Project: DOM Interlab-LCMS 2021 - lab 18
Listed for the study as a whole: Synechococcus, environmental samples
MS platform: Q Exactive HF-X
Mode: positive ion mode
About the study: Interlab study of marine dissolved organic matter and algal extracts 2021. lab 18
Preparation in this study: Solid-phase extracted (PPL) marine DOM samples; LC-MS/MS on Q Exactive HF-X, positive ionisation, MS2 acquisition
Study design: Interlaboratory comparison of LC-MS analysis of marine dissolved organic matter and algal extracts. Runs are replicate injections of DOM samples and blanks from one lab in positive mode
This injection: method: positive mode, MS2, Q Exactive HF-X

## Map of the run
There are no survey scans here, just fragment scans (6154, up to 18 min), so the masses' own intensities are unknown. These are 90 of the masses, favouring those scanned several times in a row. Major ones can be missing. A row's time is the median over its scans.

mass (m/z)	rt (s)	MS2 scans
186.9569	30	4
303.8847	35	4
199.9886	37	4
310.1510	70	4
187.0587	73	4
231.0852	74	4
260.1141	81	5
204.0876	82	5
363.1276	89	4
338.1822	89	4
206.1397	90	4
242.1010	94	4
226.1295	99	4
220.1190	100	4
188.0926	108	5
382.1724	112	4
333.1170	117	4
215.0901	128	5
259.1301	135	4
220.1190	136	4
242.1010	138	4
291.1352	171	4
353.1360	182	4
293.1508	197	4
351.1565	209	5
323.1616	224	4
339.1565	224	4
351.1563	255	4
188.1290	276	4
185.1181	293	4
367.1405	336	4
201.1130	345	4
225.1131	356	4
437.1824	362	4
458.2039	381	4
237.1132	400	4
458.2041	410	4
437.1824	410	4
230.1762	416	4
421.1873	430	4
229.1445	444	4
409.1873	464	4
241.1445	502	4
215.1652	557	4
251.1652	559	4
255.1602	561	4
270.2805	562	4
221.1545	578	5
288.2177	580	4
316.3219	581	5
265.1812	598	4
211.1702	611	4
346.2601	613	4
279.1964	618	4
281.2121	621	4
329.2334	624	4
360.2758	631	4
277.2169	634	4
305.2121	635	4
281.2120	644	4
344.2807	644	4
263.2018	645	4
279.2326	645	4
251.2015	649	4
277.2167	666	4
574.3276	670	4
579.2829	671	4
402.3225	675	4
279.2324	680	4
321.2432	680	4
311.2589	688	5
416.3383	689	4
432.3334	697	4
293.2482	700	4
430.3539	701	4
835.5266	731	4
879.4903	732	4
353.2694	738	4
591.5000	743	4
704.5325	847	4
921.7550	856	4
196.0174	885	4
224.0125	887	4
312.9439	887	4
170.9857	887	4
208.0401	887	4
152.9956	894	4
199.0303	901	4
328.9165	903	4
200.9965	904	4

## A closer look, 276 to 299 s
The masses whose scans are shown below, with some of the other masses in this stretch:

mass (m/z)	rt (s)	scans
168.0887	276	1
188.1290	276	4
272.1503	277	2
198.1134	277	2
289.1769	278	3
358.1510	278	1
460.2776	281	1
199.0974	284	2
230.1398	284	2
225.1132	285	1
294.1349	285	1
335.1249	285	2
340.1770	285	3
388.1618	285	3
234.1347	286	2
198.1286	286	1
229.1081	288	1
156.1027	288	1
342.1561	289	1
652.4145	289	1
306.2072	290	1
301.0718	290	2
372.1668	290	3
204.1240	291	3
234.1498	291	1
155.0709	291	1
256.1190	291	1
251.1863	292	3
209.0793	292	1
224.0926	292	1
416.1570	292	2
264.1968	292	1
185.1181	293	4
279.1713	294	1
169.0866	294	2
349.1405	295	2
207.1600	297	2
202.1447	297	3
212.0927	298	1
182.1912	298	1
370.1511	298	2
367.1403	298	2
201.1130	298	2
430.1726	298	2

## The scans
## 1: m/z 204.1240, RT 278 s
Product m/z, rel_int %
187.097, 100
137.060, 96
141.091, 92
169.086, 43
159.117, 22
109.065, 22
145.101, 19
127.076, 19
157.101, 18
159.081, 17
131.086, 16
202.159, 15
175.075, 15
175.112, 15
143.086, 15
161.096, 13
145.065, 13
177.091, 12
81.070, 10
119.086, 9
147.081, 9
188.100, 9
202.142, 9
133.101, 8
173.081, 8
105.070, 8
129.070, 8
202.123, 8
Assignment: Likely formula C9H14O4 ([M+NH4]+, ion C9H18NO4+).
Peaks:
- 187.097: C9H15O4+
- 173.081: C8H13O4+
- 169.086: C9H13O3+
- 141.091: C8H13O2+
- 137.060: C8H9O2+
- 127.076: C7H11O2+
- 109.065: C7H9O+
- 105.070: C8H9+
- 81.070: C6H9+

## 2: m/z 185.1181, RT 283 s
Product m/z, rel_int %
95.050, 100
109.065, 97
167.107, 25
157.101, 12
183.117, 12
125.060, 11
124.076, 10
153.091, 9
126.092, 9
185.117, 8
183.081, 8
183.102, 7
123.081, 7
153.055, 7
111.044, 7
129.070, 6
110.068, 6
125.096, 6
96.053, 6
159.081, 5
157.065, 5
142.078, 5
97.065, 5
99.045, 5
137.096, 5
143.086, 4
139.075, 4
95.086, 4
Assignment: Ion formula C10H17O3+; adduct and structure open.
Peaks:
- 185.117: C10H17O3+ (precursor)
- 167.107: C10H15O2+
- 153.091: C9H13O2+
- 139.075: C8H11O2+
- 137.096: C9H13O+
- 125.096: C8H13O+
- 125.060: C7H9O2+
- 123.081: C8H11O+
- 111.044: C6H7O2+
- 109.065: C7H9O+
- 99.045: C5H7O2+
- 97.065: C6H9O+
- 95.086: C7H11+
- 95.050: C6H7O+

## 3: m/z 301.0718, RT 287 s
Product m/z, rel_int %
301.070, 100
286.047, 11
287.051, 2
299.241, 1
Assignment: Ion formula C16H13O6+; adduct and structure open. Class: Flavonoids.
Peaks:
- 301.070: C16H13O6+ (precursor)
- 286.047: C15H10O6+•

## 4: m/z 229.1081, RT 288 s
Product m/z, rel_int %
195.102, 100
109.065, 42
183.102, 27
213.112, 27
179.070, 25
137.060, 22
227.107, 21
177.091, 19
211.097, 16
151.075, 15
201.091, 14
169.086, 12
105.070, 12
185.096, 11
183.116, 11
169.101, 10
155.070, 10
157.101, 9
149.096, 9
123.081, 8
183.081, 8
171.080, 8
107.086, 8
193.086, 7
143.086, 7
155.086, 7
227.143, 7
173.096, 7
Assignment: Likely formula C11H16O5 ([M+H]+, ion C11H17O5+).

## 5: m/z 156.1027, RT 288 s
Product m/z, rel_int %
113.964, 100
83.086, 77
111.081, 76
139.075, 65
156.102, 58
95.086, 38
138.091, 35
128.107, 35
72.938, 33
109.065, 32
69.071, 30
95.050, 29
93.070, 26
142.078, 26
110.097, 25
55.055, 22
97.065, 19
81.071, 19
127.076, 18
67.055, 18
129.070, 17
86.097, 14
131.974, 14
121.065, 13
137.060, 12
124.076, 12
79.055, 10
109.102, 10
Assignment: Precursor loses NH3 to 139.075, H2O to 138.091, CO to 128.107, CH3NO to 111.081. Low-mass fragments fit 111.081 C7H11O+, 110.097 C7H12N+, 109.102 C8H13+, 109.065 C7H9O+, 97.065 C6H9O+, 95.086 C7H11+, 95.050 C6H7O+, 93.070 C7H9+, 86.097 C5H12N+, 83.086 C6H11+, 81.071 C6H9+, 79.055 C6H7+, 69.071 C5H9+, 67.055 C5H7+, 55.055 C4H7+. Formula: undetermined. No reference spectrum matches.

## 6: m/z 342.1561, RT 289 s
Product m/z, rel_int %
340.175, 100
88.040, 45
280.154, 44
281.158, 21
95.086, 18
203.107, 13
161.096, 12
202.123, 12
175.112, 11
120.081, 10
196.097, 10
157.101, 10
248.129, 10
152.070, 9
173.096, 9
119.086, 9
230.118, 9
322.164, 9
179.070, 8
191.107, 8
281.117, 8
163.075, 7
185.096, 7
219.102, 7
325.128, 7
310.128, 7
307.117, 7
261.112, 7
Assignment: Ion formula probably C16H24NO7+.
Peaks:
- 325.128: C16H21O7+
- 310.128: C15H20NO6+
- 307.117: C16H19O6+
- 280.154: C15H22NO4+
- 261.112: C15H17O4+
- 248.129: C14H18NO3+
- 230.118: C14H16NO2+
- 219.102: C13H15O3+
- 203.107: C13H15O2+
- 202.123: C13H16NO+
- 196.097: C10H14NO3+
- 191.107: C12H15O2+
- 185.096: C13H13O+
- 179.070: C10H11O3+
- 175.112: C12H15O+
- 173.096: C12H13O+
- 163.075: C10H11O2+
- 161.096: C11H13O+
- 157.101: C12H13+
- 152.070: C8H10NO2+
- 120.081: C8H10N+
- 119.086: C9H11+
- 95.086: C7H11+
- 88.040: C3H6NO2+

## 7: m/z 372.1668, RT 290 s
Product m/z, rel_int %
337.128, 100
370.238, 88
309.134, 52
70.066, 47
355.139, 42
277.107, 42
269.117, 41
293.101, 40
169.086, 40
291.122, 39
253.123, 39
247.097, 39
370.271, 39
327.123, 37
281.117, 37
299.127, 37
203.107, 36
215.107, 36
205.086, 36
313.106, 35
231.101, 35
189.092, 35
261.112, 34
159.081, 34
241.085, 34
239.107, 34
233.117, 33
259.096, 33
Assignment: Ion formula C17H26NO8+; adduct and structure open.
Peaks:
- 355.139: C17H23O8+
- 337.128: C17H21O7+
- 309.134: C16H21O6+
- 293.101: C15H17O6+
- 291.122: C16H19O5+
- 277.107: C15H17O5+
- 261.112: C15H17O4+
- 259.096: C15H15O4+
- 247.097: C14H15O4+
- 241.085: C15H13O3+
- 239.107: C16H15O2+
- 233.117: C14H17O3+
- 231.101: C14H15O3+
- 215.107: C14H15O2+
- 205.086: C12H13O3+
- 203.107: C13H15O2+
- 189.092: C12H13O2+
- 169.086: C9H13O3+
- 159.081: C11H11O+

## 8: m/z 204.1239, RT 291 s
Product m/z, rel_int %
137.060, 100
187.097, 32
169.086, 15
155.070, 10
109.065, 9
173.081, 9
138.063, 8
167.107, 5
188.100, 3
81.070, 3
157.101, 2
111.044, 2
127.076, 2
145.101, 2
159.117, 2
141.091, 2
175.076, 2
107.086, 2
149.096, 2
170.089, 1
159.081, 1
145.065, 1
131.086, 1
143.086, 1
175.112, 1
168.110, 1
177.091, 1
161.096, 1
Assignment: Ion formula C9H18NO4+; adduct and structure open.
Peaks:
- 187.097: C9H15O4+
- 173.081: C8H13O4+
- 169.086: C9H13O3+
- 155.070: C8H11O3+
- 137.060: C8H9O2+
- 109.065: C7H9O+

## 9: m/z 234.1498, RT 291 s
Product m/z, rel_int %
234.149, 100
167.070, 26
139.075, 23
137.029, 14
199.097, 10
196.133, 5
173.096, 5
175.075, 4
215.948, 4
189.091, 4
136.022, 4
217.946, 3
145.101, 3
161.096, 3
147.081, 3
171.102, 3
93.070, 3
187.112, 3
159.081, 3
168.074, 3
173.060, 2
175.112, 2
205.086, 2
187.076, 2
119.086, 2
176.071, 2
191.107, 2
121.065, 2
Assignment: Ion formula probably C14H20NO2+.

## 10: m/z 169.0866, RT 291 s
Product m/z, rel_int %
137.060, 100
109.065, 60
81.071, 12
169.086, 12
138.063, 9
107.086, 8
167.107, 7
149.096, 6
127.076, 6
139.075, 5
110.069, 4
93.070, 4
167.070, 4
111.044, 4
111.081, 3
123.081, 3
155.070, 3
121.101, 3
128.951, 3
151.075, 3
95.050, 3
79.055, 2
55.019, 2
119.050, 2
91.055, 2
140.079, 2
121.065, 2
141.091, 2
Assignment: Ion formula C9H13O3+; adduct and structure open.
Peaks:
- 169.086: C9H13O3+ (precursor)
- 139.075: C8H11O2+
- 137.060: C8H9O2+
- 127.076: C7H11O2+
- 109.065: C7H9O+
- 107.086: C8H11+
- 93.070: C7H9+
- 81.071: C6H9+

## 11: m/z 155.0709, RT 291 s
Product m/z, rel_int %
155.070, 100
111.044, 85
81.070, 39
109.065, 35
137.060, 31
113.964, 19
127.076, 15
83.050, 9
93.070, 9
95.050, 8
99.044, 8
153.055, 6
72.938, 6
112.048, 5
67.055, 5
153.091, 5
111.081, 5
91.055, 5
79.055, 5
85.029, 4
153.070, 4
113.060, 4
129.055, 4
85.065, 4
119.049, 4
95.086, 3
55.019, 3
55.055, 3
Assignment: Ion formula C8H11O3+; adduct and structure open.
Peaks:
- 155.070: C8H11O3+ (precursor)
- 137.060: C8H9O2+
- 129.055: C6H9O3+
- 127.076: C7H11O2+
- 119.049: C8H7O+
- 113.060: C6H9O2+
- 111.081: C7H11O+
- 111.044: C6H7O2+
- 109.065: C7H9O+
- 99.044: C5H7O2+
- 95.050: C6H7O+
- 93.070: C7H9+
- 91.055: C7H7+
- 85.065: C5H9O+
- 85.029: C4H5O2+
- 83.050: C5H7O+
- 81.070: C6H9+
- 79.055: C6H7+
- 67.055: C5H7+

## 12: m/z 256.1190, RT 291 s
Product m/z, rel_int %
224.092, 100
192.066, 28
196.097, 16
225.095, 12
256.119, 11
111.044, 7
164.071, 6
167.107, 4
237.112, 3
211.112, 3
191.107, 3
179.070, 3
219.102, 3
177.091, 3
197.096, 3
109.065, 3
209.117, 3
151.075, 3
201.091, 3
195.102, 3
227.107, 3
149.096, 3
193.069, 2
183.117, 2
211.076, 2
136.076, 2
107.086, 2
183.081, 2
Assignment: Likely formula C12H17NO5 ([M+H]+, ion C12H18NO5+).
Peaks:
- 256.119: C12H18NO5+ (precursor)
- 224.092: C11H14NO4+
- 196.097: C10H14NO3+
- 192.066: C10H10NO3+
- 167.107: C10H15O2+
- 164.071: C9H10NO2+
- 111.044: C6H7O2+

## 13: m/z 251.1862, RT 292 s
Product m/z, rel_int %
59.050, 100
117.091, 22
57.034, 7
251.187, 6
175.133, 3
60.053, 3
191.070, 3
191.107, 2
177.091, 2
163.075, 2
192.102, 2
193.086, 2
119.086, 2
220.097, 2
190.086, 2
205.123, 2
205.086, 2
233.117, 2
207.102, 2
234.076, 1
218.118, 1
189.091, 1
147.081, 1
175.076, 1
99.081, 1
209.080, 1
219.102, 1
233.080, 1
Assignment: [M+H]+ of C12H26O5; best candidate, uncertain: Tetrapropylene glycol, CC(O)COC(C)COC(C)COC(C)CO. Class: Organooxygen compounds.
Possible structures for C12H26O5 [M+H]+ (probability):
- Tetrapropylene glycol, CC(O)COC(C)COC(C)COC(C)CO 0.51
- CC(O)COCC(C)OC(C)COCC(C)O 0.07
- 1-[2-[2-(2-hydroxypropoxy)propoxy]propoxy]propan-2-ol, CC(O)COCC(C)OCC(C)OCC(C)O 0.06
- 3-[3-[3-(3-hydroxypropoxy)propoxy]propoxy]propan-1-ol, OCCCOCCCOCCCOCCCO 0.04
- none of these 0.32
Peaks:
- 251.187: C12H27O5+ (precursor)
- 117.091: C6H13O2+
- 59.050: C3H7O+
- 57.034: C3H5O+

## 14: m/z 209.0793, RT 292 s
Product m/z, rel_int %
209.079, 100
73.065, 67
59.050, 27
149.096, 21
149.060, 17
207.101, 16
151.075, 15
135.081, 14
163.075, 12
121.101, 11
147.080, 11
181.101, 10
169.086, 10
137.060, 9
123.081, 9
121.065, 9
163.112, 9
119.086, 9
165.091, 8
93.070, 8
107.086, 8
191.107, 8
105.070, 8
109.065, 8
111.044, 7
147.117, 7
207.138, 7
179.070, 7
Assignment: This mass peaks at the same time as that of scan 1, and together they fit one molecule, C9H14O4, as [M+NH4]+ there and [M+Na]+ here. That would make the ion C9H14NaO4+.
Peaks:
- 209.079: C9H14NaO4+ (precursor)
- 169.086: C9H13O3+
- 151.075: C9H11O2+
- 149.060: C9H9O2+
- 137.060: C8H9O2+
- 135.081: C9H11O+
- 123.081: C8H11O+
- 121.065: C8H9O+
- 111.044: C6H7O2+
- 109.065: C7H9O+
- 107.086: C8H11+
- 105.070: C8H9+
- 93.070: C7H9+
- 73.065: C4H9O+
- 59.050: C3H7O+

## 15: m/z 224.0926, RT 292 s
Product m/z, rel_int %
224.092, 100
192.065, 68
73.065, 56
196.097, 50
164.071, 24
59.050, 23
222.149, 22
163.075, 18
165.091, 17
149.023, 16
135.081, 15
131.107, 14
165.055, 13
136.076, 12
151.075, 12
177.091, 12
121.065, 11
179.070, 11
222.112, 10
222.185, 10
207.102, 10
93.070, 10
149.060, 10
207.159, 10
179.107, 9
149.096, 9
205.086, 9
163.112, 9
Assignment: Likely formula C11H13NO4 ([M+H]+, ion C11H14NO4+).
Peaks:
- 224.092: C11H14NO4+ (precursor)
- 196.097: C10H14NO3+
- 192.065: C10H10NO3+
- 179.070: C10H11O3+
- 165.091: C10H13O2+
- 165.055: C9H9O3+
- 164.071: C9H10NO2+
- 163.075: C10H11O2+
- 151.075: C9H11O2+
- 149.096: C10H13O+
- 149.060: C9H9O2+
- 149.023: C8H5O3+
- 136.076: C8H10NO+
- 135.081: C9H11O+
- 121.065: C8H9O+
- 93.070: C7H9+
- 73.065: C4H9O+
- 59.050: C3H7O+

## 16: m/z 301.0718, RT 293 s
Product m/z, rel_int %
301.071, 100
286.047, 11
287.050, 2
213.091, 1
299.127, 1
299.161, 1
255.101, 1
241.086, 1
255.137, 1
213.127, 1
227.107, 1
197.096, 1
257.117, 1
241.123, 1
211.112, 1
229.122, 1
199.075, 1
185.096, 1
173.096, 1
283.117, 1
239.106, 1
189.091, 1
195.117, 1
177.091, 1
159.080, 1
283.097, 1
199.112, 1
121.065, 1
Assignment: Ion formula C16H13O6+; adduct and structure open. Class: Flavonoids.
Peaks:
- 301.071: C16H13O6+ (precursor)
- 286.047: C15H10O6+•
- 213.091: C14H13O2+
- 199.075: C13H11O2+
- 185.096: C13H13O+
- 121.065: C8H9O+

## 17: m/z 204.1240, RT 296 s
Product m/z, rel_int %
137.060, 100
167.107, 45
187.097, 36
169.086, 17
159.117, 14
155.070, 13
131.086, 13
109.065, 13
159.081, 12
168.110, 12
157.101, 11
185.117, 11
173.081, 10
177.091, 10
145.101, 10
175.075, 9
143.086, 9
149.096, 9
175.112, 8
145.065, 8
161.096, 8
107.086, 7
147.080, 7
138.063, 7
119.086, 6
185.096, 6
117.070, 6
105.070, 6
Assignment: Likely formula C9H14O4 ([M+NH4]+, ion C9H18NO4+).
Peaks:
- 187.097: C9H15O4+
- 173.081: C8H13O4+
- 169.086: C9H13O3+
- 155.070: C8H11O3+
- 137.060: C8H9O2+
- 109.065: C7H9O+
- 107.086: C8H11+
- 105.070: C8H9+

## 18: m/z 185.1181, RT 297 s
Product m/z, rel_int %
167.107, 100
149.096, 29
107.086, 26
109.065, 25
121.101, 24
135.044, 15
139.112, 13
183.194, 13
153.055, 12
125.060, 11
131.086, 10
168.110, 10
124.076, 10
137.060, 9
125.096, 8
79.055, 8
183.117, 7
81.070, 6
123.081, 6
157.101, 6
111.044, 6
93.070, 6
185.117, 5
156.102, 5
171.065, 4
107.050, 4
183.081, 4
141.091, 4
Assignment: Ion formula C10H17O3+; adduct and structure open.
Peaks:
- 185.117: C10H17O3+ (precursor)
- 167.107: C10H15O2+
- 149.096: C10H13O+
- 139.112: C9H15O+
- 137.060: C8H9O2+
- 131.086: C10H11+
- 125.096: C8H13O+
- 125.060: C7H9O2+
- 123.081: C8H11O+
- 111.044: C6H7O2+
- 109.065: C7H9O+
- 107.086: C8H11+
- 107.050: C7H7O+
- 93.070: C7H9+
- 81.070: C6H9+
- 79.055: C6H7+

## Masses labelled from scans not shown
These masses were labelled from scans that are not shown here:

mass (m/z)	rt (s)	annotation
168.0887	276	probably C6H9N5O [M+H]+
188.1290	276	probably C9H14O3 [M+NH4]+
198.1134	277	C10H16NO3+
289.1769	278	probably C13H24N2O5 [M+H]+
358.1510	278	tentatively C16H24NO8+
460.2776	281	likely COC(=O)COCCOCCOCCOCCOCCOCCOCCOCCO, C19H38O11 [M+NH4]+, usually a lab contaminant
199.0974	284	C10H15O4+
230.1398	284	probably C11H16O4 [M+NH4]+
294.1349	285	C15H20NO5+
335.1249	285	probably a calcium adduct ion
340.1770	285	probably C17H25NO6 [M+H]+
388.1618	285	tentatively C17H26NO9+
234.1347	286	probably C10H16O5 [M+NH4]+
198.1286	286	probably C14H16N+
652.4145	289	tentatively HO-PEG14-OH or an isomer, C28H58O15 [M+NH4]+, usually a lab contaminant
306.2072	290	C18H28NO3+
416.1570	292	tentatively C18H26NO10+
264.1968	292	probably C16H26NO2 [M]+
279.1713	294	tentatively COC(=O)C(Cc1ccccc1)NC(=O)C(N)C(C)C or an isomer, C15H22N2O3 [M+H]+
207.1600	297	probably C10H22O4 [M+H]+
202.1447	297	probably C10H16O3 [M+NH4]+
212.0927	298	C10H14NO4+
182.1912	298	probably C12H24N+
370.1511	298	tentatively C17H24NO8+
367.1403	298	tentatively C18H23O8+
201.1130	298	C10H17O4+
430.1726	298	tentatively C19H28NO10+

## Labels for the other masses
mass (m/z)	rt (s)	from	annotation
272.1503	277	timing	probably [M+H-NH3]+ of the molecule that gives 289.1769 (C13H24N2O5)
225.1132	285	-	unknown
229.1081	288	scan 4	probably C11H16O5 [M+H]+
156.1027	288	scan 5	unknown
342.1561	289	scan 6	tentatively C16H24NO7+
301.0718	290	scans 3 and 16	C16H13O6+
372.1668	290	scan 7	C17H26NO8+
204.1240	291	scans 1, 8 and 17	probably C9H14O4 [M+NH4]+
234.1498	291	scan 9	tentatively C14H20NO2+
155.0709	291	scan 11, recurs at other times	C8H11O3+ (perhaps background, or a peak's tail)
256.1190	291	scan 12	probably C12H17NO5 [M+H]+
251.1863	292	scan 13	tentatively Tetrapropylene glycol, C12H26O5 [M+H]+, usually a lab contaminant
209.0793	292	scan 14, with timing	probably [M+Na]+ of the molecule that gives 204.1240 (C9H14O4)
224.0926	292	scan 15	probably C11H13NO4 [M+H]+
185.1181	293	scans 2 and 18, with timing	probably [M+H]+ of the molecule that gives 202.1447 (C10H16O3)
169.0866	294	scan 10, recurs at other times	C9H13O3+ (perhaps background, or a peak's tail)
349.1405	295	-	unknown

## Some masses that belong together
- At 278 s, 2 masses probably come from one molecule, C13H24N2O5: 289.1769 [M+H]+ and 272.1503 [M+H-NH3]+.
- At 291 s, 2 masses probably come from one molecule, C9H14O4: 204.1240 [M+NH4]+ and 209.0793 [M+Na]+.
- At 297 s, 2 masses probably come from one molecule, C10H16O3: 202.1447 [M+NH4]+ and 185.1181 [M+H]+.